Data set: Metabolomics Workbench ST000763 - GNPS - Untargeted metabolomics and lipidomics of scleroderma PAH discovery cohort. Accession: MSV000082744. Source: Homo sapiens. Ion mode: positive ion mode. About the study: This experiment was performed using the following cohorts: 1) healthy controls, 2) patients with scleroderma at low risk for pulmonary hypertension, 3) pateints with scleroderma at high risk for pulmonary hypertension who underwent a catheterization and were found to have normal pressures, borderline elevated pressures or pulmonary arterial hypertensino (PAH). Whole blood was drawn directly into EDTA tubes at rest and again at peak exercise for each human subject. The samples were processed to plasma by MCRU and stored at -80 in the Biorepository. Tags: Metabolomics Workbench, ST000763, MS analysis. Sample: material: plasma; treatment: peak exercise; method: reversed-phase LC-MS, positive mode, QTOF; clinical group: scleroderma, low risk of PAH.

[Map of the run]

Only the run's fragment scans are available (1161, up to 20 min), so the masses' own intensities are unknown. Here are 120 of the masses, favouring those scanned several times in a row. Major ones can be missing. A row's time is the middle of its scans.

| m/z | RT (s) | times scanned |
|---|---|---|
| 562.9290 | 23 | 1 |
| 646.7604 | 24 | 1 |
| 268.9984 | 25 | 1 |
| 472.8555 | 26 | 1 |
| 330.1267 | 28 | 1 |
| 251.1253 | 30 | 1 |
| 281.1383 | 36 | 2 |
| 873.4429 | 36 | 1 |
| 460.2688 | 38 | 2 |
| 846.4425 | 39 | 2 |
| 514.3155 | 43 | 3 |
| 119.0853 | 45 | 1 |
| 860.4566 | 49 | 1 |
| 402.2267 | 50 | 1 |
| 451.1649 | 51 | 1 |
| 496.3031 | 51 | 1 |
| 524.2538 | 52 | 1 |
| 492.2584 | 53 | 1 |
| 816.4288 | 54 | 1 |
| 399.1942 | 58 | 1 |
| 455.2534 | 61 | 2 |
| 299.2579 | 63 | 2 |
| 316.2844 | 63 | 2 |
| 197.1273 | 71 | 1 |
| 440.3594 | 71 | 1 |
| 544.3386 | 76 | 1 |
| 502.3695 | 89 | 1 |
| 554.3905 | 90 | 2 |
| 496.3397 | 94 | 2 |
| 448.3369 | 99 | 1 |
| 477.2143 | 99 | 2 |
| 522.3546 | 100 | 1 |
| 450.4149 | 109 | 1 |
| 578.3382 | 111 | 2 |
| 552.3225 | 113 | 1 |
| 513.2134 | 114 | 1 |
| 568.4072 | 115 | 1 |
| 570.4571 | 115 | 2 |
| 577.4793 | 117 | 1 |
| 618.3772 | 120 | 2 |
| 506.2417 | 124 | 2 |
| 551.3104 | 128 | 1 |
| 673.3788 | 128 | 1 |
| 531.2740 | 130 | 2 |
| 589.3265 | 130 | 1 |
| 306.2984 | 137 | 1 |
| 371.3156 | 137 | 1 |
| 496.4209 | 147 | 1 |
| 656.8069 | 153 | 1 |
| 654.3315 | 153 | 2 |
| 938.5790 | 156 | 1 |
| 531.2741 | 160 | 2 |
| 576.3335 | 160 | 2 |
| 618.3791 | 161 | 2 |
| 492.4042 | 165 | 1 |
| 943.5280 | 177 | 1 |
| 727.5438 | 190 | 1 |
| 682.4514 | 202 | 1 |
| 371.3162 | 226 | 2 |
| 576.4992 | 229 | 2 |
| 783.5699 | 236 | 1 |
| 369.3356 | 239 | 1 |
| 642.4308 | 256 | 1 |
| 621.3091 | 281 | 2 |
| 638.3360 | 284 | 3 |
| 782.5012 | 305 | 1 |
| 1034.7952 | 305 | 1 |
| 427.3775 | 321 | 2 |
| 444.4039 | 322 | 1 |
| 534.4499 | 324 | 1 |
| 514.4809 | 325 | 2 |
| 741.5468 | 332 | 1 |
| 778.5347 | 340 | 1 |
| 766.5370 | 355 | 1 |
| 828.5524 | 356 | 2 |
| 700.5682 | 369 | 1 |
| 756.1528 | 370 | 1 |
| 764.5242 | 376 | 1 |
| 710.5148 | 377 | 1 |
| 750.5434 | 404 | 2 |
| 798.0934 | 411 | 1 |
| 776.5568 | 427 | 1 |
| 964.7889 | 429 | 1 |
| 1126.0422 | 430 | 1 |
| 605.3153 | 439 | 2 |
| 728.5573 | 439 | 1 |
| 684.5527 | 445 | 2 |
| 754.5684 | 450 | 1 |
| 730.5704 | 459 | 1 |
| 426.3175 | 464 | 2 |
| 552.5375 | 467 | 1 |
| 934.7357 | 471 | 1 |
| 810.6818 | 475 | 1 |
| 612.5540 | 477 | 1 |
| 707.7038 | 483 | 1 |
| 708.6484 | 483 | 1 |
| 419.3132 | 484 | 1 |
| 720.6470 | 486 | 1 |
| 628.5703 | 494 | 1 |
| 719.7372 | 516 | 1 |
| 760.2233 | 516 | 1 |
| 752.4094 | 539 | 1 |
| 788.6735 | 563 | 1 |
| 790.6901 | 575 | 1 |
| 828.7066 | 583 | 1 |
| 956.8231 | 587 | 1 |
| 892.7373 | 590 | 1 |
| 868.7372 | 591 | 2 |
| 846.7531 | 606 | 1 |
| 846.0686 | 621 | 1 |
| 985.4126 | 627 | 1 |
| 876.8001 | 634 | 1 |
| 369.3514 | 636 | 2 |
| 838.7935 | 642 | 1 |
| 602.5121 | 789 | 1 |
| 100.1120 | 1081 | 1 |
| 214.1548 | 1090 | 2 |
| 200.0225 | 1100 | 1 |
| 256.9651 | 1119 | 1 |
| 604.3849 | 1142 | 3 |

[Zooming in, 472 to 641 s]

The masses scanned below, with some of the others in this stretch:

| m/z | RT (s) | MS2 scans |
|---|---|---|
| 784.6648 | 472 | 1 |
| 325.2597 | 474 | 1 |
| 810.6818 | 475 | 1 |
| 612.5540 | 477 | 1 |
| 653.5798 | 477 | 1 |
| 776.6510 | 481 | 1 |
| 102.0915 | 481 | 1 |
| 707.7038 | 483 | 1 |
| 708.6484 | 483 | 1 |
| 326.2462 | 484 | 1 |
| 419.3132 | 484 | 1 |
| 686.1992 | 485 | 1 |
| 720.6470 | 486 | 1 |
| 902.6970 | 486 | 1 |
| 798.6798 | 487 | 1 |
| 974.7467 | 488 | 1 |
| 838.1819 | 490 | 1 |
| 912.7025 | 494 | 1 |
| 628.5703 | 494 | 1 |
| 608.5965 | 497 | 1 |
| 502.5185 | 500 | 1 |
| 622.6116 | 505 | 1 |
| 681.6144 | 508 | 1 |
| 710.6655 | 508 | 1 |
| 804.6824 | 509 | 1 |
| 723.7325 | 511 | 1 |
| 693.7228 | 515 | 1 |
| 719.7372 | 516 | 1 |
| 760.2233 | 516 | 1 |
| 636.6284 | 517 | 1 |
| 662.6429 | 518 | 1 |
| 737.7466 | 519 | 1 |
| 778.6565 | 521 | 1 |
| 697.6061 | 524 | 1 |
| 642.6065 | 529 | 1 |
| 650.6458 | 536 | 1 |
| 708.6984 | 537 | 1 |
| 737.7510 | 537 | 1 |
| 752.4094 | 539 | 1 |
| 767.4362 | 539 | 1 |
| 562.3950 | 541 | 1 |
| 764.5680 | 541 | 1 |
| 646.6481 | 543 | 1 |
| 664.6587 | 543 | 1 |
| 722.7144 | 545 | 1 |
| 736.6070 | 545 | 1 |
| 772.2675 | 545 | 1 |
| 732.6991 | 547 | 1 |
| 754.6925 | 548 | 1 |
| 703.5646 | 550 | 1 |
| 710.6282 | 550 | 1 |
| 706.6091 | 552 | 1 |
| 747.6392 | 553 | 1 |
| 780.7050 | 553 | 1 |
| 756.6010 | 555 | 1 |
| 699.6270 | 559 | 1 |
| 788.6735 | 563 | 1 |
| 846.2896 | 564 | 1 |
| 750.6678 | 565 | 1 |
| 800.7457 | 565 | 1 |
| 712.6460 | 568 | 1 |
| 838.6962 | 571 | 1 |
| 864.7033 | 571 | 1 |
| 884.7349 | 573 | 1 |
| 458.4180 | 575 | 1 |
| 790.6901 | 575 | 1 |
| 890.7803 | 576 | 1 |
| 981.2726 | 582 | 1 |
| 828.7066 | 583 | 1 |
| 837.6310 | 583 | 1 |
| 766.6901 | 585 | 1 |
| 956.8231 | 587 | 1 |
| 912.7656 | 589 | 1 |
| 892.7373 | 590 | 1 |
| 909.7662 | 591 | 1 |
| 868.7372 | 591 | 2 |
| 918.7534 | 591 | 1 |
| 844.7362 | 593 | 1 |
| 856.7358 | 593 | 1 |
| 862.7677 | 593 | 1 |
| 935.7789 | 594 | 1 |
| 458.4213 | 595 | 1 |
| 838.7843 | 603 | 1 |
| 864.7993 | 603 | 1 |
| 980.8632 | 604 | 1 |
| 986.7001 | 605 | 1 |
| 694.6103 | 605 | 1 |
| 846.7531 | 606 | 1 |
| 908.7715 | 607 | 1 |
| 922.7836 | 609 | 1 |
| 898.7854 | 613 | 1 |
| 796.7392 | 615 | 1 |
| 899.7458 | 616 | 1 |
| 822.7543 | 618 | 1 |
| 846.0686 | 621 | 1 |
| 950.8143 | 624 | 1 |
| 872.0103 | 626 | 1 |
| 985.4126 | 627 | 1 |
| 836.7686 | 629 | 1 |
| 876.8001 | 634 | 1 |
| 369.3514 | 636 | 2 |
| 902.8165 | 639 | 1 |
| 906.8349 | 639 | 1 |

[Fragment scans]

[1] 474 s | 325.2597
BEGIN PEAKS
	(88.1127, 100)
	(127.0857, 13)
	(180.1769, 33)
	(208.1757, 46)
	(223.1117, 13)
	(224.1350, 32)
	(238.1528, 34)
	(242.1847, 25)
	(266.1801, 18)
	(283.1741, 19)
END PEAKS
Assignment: By mass alone: 88.1127 C5H14N+.

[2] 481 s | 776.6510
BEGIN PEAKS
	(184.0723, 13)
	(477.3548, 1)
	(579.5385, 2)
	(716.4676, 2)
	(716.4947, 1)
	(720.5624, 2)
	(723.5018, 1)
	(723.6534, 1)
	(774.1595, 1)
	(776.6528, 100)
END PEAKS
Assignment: Level 3: PC O-36:0 | C44H90NO7P | [M+H]+.
Peaks: 579.5385 C37H71O4+ | 776.6528 C44H91NO7P+ (precursor)

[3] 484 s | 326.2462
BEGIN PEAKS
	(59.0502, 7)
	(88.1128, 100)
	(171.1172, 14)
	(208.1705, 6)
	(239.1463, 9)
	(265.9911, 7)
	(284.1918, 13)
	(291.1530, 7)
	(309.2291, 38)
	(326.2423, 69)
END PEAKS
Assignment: By mass alone: 88.1128 C5H14N+.

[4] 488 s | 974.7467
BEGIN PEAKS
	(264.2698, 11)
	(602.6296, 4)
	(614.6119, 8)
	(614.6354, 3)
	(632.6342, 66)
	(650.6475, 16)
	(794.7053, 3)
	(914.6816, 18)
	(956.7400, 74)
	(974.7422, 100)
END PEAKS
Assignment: C54H103NO13, [M+H]+: Hex2Cer 18:1;O2/24:0 or an isomer (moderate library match). Compound class: dihexosylceramide.
Peaks: 264.2698 C18H34N+ | 632.6342 C42H82NO2+ | 650.6475 C42H84NO3+ | 956.7400 C54H102NO12+ loss of H2O | 974.7422 C54H104NO13+ (precursor)

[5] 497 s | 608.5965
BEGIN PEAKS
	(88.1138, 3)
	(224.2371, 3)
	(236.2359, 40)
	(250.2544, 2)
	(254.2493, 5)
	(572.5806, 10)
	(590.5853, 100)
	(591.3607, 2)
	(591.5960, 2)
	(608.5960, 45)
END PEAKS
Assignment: Tentatively the lipid Cer 39:1;O2 (C39H77NO3, [M+H]+).
Peaks: 254.2493 C16H32NO+ | 572.5806 C39H74NO+ loss of 2 H2O | 590.5853 C39H76NO2+ loss of H2O | 608.5960 C39H78NO3+ (precursor)

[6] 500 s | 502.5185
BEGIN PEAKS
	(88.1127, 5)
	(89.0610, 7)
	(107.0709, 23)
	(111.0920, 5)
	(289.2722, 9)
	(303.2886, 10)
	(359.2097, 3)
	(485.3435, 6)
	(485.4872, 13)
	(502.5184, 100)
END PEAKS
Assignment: By mass alone: 111.0920 C6H11N2+, 107.0709 C4H11O3+, 88.1127 C5H14N+.

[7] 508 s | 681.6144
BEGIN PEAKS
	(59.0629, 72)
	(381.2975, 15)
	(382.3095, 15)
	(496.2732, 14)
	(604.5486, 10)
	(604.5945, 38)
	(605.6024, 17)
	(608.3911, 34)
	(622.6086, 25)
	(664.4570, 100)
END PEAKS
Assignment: The ion is C41H81N2O5+. This ion alone may not settle the call.

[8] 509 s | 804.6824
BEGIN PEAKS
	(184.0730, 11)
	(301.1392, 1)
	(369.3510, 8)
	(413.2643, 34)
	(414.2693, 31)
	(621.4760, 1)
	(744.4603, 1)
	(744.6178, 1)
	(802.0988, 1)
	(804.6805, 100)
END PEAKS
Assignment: Ion formula probably C46H95NO7P+. A better scan would help confirm this.

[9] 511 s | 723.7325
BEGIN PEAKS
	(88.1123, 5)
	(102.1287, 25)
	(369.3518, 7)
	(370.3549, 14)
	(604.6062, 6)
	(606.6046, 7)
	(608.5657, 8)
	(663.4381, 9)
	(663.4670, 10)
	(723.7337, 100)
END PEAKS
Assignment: By mass alone: 102.1287 C6H16N+, 88.1123 C5H14N+.

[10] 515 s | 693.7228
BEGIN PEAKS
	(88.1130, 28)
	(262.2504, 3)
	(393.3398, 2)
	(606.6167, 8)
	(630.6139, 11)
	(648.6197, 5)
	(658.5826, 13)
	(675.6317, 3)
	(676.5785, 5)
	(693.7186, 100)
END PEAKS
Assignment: Reads as inorganic or metal-containing ion. A better scan would help confirm this.

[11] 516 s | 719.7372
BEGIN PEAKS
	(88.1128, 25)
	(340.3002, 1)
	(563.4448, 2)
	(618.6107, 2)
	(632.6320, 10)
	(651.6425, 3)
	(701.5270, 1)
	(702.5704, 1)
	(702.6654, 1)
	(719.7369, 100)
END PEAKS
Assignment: By mass alone: 88.1128 C5H14N+. Formula candidates: C47H95N2O2+ 0.30.

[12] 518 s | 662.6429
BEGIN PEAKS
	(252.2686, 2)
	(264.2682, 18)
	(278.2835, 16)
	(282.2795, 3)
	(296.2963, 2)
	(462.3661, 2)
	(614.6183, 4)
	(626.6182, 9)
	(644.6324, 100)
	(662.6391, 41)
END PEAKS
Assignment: Tentatively the lipid Cer 43:2;O2 (C43H83NO3, [M+H]+).
Peaks: 264.2682 C18H34N+ | 278.2835 C19H36N+ | 644.6324 C43H82NO2+ loss of H2O | 662.6391 C43H84NO3+ (precursor)

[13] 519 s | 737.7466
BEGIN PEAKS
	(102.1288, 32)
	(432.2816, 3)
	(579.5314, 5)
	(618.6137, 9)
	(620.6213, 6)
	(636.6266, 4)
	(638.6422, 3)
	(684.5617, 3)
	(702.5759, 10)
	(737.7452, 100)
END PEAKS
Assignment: By mass alone: 102.1288 C6H16N+.

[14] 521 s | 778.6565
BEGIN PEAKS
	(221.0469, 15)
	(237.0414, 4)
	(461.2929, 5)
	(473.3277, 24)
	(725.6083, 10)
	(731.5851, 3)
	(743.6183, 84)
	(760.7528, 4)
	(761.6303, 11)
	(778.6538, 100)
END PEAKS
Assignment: Precursor loses NH3 to 761.6303, H2O + NH3 to 743.6183.

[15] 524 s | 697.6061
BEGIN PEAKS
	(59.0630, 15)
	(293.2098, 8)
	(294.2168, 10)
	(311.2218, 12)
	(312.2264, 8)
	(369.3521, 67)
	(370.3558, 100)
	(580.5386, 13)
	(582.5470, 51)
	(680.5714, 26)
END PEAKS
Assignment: Reads as inorganic or metal-containing ion. A better scan would help confirm this.

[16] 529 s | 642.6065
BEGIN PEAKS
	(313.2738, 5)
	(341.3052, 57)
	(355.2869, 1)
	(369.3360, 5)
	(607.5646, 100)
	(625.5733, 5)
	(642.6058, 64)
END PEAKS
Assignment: Ion formula probably C39H80NO5+.
Peaks: 313.2738 C19H37O3+ | 341.3052 C21H41O3+ | 369.3360 C23H45O3+ | 607.5646 C39H75O4+ loss of H2O + NH3 | 642.6058 C39H80NO5+ (precursor)

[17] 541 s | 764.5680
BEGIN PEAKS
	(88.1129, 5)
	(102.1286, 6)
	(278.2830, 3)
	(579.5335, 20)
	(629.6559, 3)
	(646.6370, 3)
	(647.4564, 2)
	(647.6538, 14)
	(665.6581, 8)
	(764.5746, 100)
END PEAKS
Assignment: By mass alone: 102.1286 C6H16N+, 88.1129 C5H14N+.

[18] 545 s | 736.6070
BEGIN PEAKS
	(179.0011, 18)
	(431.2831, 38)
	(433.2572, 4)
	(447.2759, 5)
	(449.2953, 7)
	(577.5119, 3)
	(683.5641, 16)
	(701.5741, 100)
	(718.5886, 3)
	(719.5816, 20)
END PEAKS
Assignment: Precursor loses NH3 to 719.5816, H2O + NH3 to 701.5741.

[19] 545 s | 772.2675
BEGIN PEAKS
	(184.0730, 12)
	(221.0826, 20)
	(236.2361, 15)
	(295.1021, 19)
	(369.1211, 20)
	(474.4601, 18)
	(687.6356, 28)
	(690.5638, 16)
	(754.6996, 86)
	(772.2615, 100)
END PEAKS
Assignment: Reads as siloxane background ion. A better scan would help confirm this.

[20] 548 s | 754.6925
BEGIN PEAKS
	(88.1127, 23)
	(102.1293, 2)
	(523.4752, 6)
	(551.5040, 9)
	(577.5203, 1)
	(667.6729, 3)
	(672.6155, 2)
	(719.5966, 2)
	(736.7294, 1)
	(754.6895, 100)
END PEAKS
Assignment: The ion is C46H92NO6+. Likely class: Glycerolipids. A better scan would help confirm this.
Peaks: 523.4752 C33H63O4+ | 551.5040 C35H67O4+ | 672.6155 C40H82NO6+ loss of C6H10 | 754.6895 C46H92NO6+ (precursor)

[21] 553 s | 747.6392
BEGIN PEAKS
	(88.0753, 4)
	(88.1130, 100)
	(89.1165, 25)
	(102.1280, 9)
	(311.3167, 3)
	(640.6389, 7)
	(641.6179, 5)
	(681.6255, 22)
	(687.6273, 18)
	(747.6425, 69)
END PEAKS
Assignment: The ion is C49H83N2O3+. This ion alone may not settle the call.
Peaks: 88.1130 C5H14N+ | 102.1280 C6H16N+ | 747.6425 C49H83N2O3+ (precursor)

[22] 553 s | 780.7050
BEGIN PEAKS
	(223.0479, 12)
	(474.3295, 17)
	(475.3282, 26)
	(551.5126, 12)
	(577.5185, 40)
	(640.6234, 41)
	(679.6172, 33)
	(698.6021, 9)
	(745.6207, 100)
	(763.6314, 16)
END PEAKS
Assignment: The ion is C48H94NO6+. A better scan would help confirm this.

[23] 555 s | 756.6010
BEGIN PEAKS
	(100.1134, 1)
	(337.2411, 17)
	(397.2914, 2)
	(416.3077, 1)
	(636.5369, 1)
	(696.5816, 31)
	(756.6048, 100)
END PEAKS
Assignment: Precursor loses C2H4O2 to 696.5816. Formula candidates: C43H82NO9+ 0.08.

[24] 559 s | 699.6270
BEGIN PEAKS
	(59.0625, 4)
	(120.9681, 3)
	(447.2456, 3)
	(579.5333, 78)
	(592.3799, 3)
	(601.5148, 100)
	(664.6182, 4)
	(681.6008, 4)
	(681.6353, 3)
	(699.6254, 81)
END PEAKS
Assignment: Reads as inorganic or metal-containing ion.

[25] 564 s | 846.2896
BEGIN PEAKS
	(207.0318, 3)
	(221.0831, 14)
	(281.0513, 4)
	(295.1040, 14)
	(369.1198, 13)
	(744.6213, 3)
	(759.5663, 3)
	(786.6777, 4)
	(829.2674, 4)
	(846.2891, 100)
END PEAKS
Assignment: Reads as siloxane background ion.

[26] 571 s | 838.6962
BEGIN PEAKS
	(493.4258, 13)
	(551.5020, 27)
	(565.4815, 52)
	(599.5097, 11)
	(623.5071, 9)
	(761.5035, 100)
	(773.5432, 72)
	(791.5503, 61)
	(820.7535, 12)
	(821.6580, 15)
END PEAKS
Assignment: Ion formula probably C53H92NO6+. A better scan would help confirm this.

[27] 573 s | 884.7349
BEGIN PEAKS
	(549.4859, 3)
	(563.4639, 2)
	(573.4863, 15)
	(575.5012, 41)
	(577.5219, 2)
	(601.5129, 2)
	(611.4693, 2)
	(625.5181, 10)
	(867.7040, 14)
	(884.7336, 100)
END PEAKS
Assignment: Ion formula probably C55H98NO7+.
Peaks: 549.4859 C35H65O4+ | 573.4863 C37H65O4+ | 575.5012 C37H67O4+ | 577.5219 C37H69O4+ | 611.4693 C39H63O5+ | 625.5181 C41H69O4+ | 867.7040 C55H95O7+ loss of NH3 | 884.7336 C55H98NO7+ (precursor)

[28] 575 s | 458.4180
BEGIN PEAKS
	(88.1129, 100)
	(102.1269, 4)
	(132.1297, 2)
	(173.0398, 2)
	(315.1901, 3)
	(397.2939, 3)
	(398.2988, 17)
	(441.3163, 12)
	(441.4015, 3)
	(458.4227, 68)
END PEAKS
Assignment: By mass alone: 88.1129 C5H14N+. Formula candidates: C27H56NO4+ 0.38.

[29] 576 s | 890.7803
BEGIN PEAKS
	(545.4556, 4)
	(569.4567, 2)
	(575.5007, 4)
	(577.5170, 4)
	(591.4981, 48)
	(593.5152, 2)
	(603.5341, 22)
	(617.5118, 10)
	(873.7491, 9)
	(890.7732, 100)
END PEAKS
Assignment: [M+NH4]+ of C55H100O7. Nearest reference: TG 52:3;O; the fit is partial. Belongs to triacylglycerol.
Peaks: 577.5170 C37H69O4+ | 591.4981 C37H67O5+ | 593.5152 C37H69O5+ | 603.5341 C39H71O4+ | 617.5118 C39H69O5+ | 890.7732 C55H104NO7+ (precursor)

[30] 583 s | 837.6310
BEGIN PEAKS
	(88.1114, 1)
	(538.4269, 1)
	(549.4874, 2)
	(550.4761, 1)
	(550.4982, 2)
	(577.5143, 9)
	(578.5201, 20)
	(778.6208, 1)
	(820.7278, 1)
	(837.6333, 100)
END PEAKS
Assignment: Ion formula probably C51H90KO6+.
Peaks: 549.4874 C35H65O4+ | 577.5143 C39H70K+ | 578.5201 C39H71K+• | 837.6333 C51H90KO6+ (precursor)

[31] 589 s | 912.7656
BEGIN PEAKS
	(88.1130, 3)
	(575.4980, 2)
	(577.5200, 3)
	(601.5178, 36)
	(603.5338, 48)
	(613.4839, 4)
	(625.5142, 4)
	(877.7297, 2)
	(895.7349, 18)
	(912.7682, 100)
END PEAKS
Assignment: Ion formula probably C57H102NO7+.
Peaks: 577.5200 C37H69O4+ | 601.5178 C39H69O4+ | 603.5338 C39H71O4+ | 613.4839 C39H65O5+ | 877.7297 C57H97O6+ loss of H2O + NH3 | 895.7349 C57H99O7+ loss of NH3 | 912.7682 C57H102NO7+ (precursor)

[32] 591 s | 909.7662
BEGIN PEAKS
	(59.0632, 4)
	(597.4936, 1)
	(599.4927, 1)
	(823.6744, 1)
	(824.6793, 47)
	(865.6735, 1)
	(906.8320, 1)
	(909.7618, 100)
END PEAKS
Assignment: Ion formula probably C57H101N2O6+. This ion alone may not settle the call.
Peaks: 824.6793 C52H90NO6+ loss of C5H11N | 909.7618 C57H101N2O6+ (precursor)

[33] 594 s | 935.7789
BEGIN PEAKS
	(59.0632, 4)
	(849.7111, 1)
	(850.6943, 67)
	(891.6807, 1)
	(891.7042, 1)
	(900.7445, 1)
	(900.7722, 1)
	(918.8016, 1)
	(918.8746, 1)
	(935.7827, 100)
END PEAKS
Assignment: Ion formula probably C59H103N2O6+. This ion alone may not settle the call.
Peaks: 850.6943 C54H92NO6+ loss of C5H11N | 935.7827 C59H103N2O6+ (precursor)

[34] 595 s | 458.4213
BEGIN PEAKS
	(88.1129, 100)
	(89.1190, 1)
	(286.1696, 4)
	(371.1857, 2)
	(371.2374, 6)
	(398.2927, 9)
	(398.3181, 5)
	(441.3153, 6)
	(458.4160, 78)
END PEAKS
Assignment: By mass alone: 88.1129 C5H14N+. Formula candidates: C27H56NO4+ 0.51.

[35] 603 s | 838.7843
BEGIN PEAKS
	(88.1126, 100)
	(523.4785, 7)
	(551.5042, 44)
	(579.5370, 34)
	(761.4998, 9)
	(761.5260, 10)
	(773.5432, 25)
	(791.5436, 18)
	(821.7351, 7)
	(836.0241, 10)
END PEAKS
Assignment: Ion formula probably C52H104NO6+. A better scan would help confirm this.
Peaks: 551.5042 C35H67O4+ | 579.5370 C37H71O4+

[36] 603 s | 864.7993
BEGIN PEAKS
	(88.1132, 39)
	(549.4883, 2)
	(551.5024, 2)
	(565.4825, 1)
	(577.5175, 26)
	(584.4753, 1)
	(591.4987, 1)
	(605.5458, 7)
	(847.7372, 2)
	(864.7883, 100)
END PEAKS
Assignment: Ion formula probably C54H106NO6+. A better scan would help confirm this.
Peaks: 549.4883 C35H65O4+ | 551.5024 C35H67O4+ | 577.5175 C37H69O4+

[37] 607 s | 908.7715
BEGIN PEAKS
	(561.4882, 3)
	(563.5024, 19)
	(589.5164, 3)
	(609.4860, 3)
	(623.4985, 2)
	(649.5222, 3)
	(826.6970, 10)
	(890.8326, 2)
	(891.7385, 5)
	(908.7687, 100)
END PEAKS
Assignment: The ion is C58H102NO6+. Likely class: Glycerolipids.
Peaks: 561.4882 C36H65O4+ | 563.5024 C36H67O4+ | 589.5164 C38H69O4+ | 609.4860 C40H65O4+ | 649.5222 C43H69O4+ | 826.6970 C52H92NO6+ loss of C6H10 | 908.7687 C58H102NO6+ (precursor)

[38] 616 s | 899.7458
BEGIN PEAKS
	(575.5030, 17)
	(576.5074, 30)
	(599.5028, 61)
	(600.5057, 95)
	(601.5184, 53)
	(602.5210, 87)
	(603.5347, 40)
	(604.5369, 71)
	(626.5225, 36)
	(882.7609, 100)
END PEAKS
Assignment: Ion formula probably C55H104KO6+. This ion alone may not settle the call.

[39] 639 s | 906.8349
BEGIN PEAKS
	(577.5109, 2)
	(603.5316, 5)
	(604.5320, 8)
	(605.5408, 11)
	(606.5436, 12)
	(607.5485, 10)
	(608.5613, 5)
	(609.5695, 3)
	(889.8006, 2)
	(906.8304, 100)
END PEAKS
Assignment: Ion formula probably C57H110NO6+. The selected precursor is its M+2 isotope peak.

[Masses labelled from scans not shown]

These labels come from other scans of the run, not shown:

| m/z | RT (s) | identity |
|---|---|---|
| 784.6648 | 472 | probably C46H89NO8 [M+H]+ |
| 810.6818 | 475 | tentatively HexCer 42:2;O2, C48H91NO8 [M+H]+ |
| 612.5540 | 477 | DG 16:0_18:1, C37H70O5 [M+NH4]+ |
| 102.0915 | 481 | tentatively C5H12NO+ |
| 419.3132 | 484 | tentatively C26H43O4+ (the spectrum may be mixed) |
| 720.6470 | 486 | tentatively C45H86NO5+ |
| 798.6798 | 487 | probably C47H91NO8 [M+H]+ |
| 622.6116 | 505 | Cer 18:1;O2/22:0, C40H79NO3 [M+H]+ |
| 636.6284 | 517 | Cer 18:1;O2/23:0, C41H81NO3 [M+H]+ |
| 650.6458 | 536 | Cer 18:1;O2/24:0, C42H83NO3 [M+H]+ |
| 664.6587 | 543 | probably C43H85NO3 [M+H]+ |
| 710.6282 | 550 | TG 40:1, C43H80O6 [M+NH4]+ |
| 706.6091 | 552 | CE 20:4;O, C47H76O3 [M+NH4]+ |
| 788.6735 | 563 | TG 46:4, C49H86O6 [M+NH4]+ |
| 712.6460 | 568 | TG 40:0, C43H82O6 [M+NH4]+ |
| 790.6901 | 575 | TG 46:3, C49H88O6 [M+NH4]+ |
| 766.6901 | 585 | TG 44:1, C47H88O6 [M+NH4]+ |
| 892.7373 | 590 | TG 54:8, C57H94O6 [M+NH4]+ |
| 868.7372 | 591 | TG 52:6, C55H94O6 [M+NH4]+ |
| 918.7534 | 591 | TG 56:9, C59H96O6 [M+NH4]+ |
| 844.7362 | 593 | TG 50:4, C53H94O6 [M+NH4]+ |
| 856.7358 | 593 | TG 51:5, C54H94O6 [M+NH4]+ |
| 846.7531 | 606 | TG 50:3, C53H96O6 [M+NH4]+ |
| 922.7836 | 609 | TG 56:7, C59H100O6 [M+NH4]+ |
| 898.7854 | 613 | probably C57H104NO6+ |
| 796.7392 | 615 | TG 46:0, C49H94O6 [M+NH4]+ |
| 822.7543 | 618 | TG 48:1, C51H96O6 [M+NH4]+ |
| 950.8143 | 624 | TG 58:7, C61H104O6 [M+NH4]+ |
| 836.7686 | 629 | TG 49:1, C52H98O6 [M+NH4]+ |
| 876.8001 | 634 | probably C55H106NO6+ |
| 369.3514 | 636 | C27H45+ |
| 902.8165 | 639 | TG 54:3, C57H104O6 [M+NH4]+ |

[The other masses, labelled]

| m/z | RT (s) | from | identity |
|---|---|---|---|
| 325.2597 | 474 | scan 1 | unlabelled |
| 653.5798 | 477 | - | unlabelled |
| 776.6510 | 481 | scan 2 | PC O-36:0, C44H90NO7P [M+H]+ |
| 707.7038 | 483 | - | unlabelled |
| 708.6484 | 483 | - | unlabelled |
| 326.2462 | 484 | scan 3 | unlabelled |
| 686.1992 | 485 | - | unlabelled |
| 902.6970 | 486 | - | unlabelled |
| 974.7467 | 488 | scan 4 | tentatively Hex2Cer 18:1;O2/24:0 or an isomer, C54H103NO13 [M+H]+ |
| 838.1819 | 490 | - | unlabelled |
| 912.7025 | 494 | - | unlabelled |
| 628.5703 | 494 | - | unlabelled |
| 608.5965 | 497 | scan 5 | tentatively Cer 39:1;O2, C39H77NO3 [M+H]+ |
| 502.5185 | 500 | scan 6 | unlabelled |
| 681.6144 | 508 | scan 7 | probably C41H81N2O5+ |
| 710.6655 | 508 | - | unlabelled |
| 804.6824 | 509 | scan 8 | tentatively C46H95NO7P+ |
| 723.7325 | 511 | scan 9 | unlabelled |
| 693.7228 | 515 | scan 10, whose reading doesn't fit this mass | unlabelled |
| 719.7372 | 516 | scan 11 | unlabelled |
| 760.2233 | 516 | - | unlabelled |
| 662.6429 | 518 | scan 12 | tentatively Cer 43:2;O2, C43H83NO3 [M+H]+ |
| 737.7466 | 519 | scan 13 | unlabelled |
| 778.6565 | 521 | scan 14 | unlabelled |
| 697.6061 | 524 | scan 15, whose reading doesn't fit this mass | unlabelled |
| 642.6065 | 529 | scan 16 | tentatively C39H80NO5+ |
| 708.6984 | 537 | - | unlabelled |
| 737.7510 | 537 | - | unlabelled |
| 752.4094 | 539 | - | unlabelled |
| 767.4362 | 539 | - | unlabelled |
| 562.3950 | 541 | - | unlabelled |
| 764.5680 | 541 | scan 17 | unlabelled |
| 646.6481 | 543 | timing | probably [M+H-H2O]+ of the molecule that gives 664.6587 (C43H85NO3) |
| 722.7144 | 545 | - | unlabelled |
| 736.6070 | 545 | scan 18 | unlabelled |
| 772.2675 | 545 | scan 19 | probably a siloxane background ion |
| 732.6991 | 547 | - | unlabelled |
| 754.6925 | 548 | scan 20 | probably C46H92NO6+ |
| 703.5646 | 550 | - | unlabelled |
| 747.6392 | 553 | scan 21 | probably C49H83N2O3+ |
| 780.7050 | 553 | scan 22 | probably C48H94NO6+ |
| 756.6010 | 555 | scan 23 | unlabelled |
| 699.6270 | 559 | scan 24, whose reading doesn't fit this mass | unlabelled |
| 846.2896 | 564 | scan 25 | probably a siloxane background ion |
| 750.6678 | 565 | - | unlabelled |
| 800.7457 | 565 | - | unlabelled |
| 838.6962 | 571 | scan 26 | tentatively C53H92NO6+ |
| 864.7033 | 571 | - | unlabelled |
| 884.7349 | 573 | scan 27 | tentatively C55H98NO7+ |
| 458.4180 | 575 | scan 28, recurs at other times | unlabelled (perhaps background, or a peak's tail) |
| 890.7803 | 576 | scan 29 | tentatively TG 52:3;O or an isomer, C55H100O7 [M+NH4]+ |
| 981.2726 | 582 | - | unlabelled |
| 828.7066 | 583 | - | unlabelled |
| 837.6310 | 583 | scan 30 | tentatively C51H90KO6+ |
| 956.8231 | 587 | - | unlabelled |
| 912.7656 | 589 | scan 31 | tentatively C57H102NO7+ |
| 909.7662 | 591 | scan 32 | tentatively C57H101N2O6+ |
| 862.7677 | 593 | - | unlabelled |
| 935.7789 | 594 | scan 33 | tentatively C59H103N2O6+ |
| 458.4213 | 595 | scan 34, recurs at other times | unlabelled (perhaps background, or a peak's tail) |
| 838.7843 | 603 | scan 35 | tentatively C52H104NO6+ |
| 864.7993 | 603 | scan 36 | tentatively C54H106NO6+ |
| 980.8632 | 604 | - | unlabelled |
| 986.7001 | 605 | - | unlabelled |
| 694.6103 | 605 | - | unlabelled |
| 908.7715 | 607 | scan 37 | C58H102NO6+ |
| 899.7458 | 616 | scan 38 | tentatively C55H104KO6+ |
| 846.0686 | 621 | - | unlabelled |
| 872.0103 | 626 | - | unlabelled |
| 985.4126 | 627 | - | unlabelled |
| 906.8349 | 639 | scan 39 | perhaps an isotope peak of C57H110NO6+ |

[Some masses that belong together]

- At 543 s, 2 masses probably come from one molecule, C43H85NO3: 664.6587 [M+H]+ and 646.6481 [M+H-H2O]+.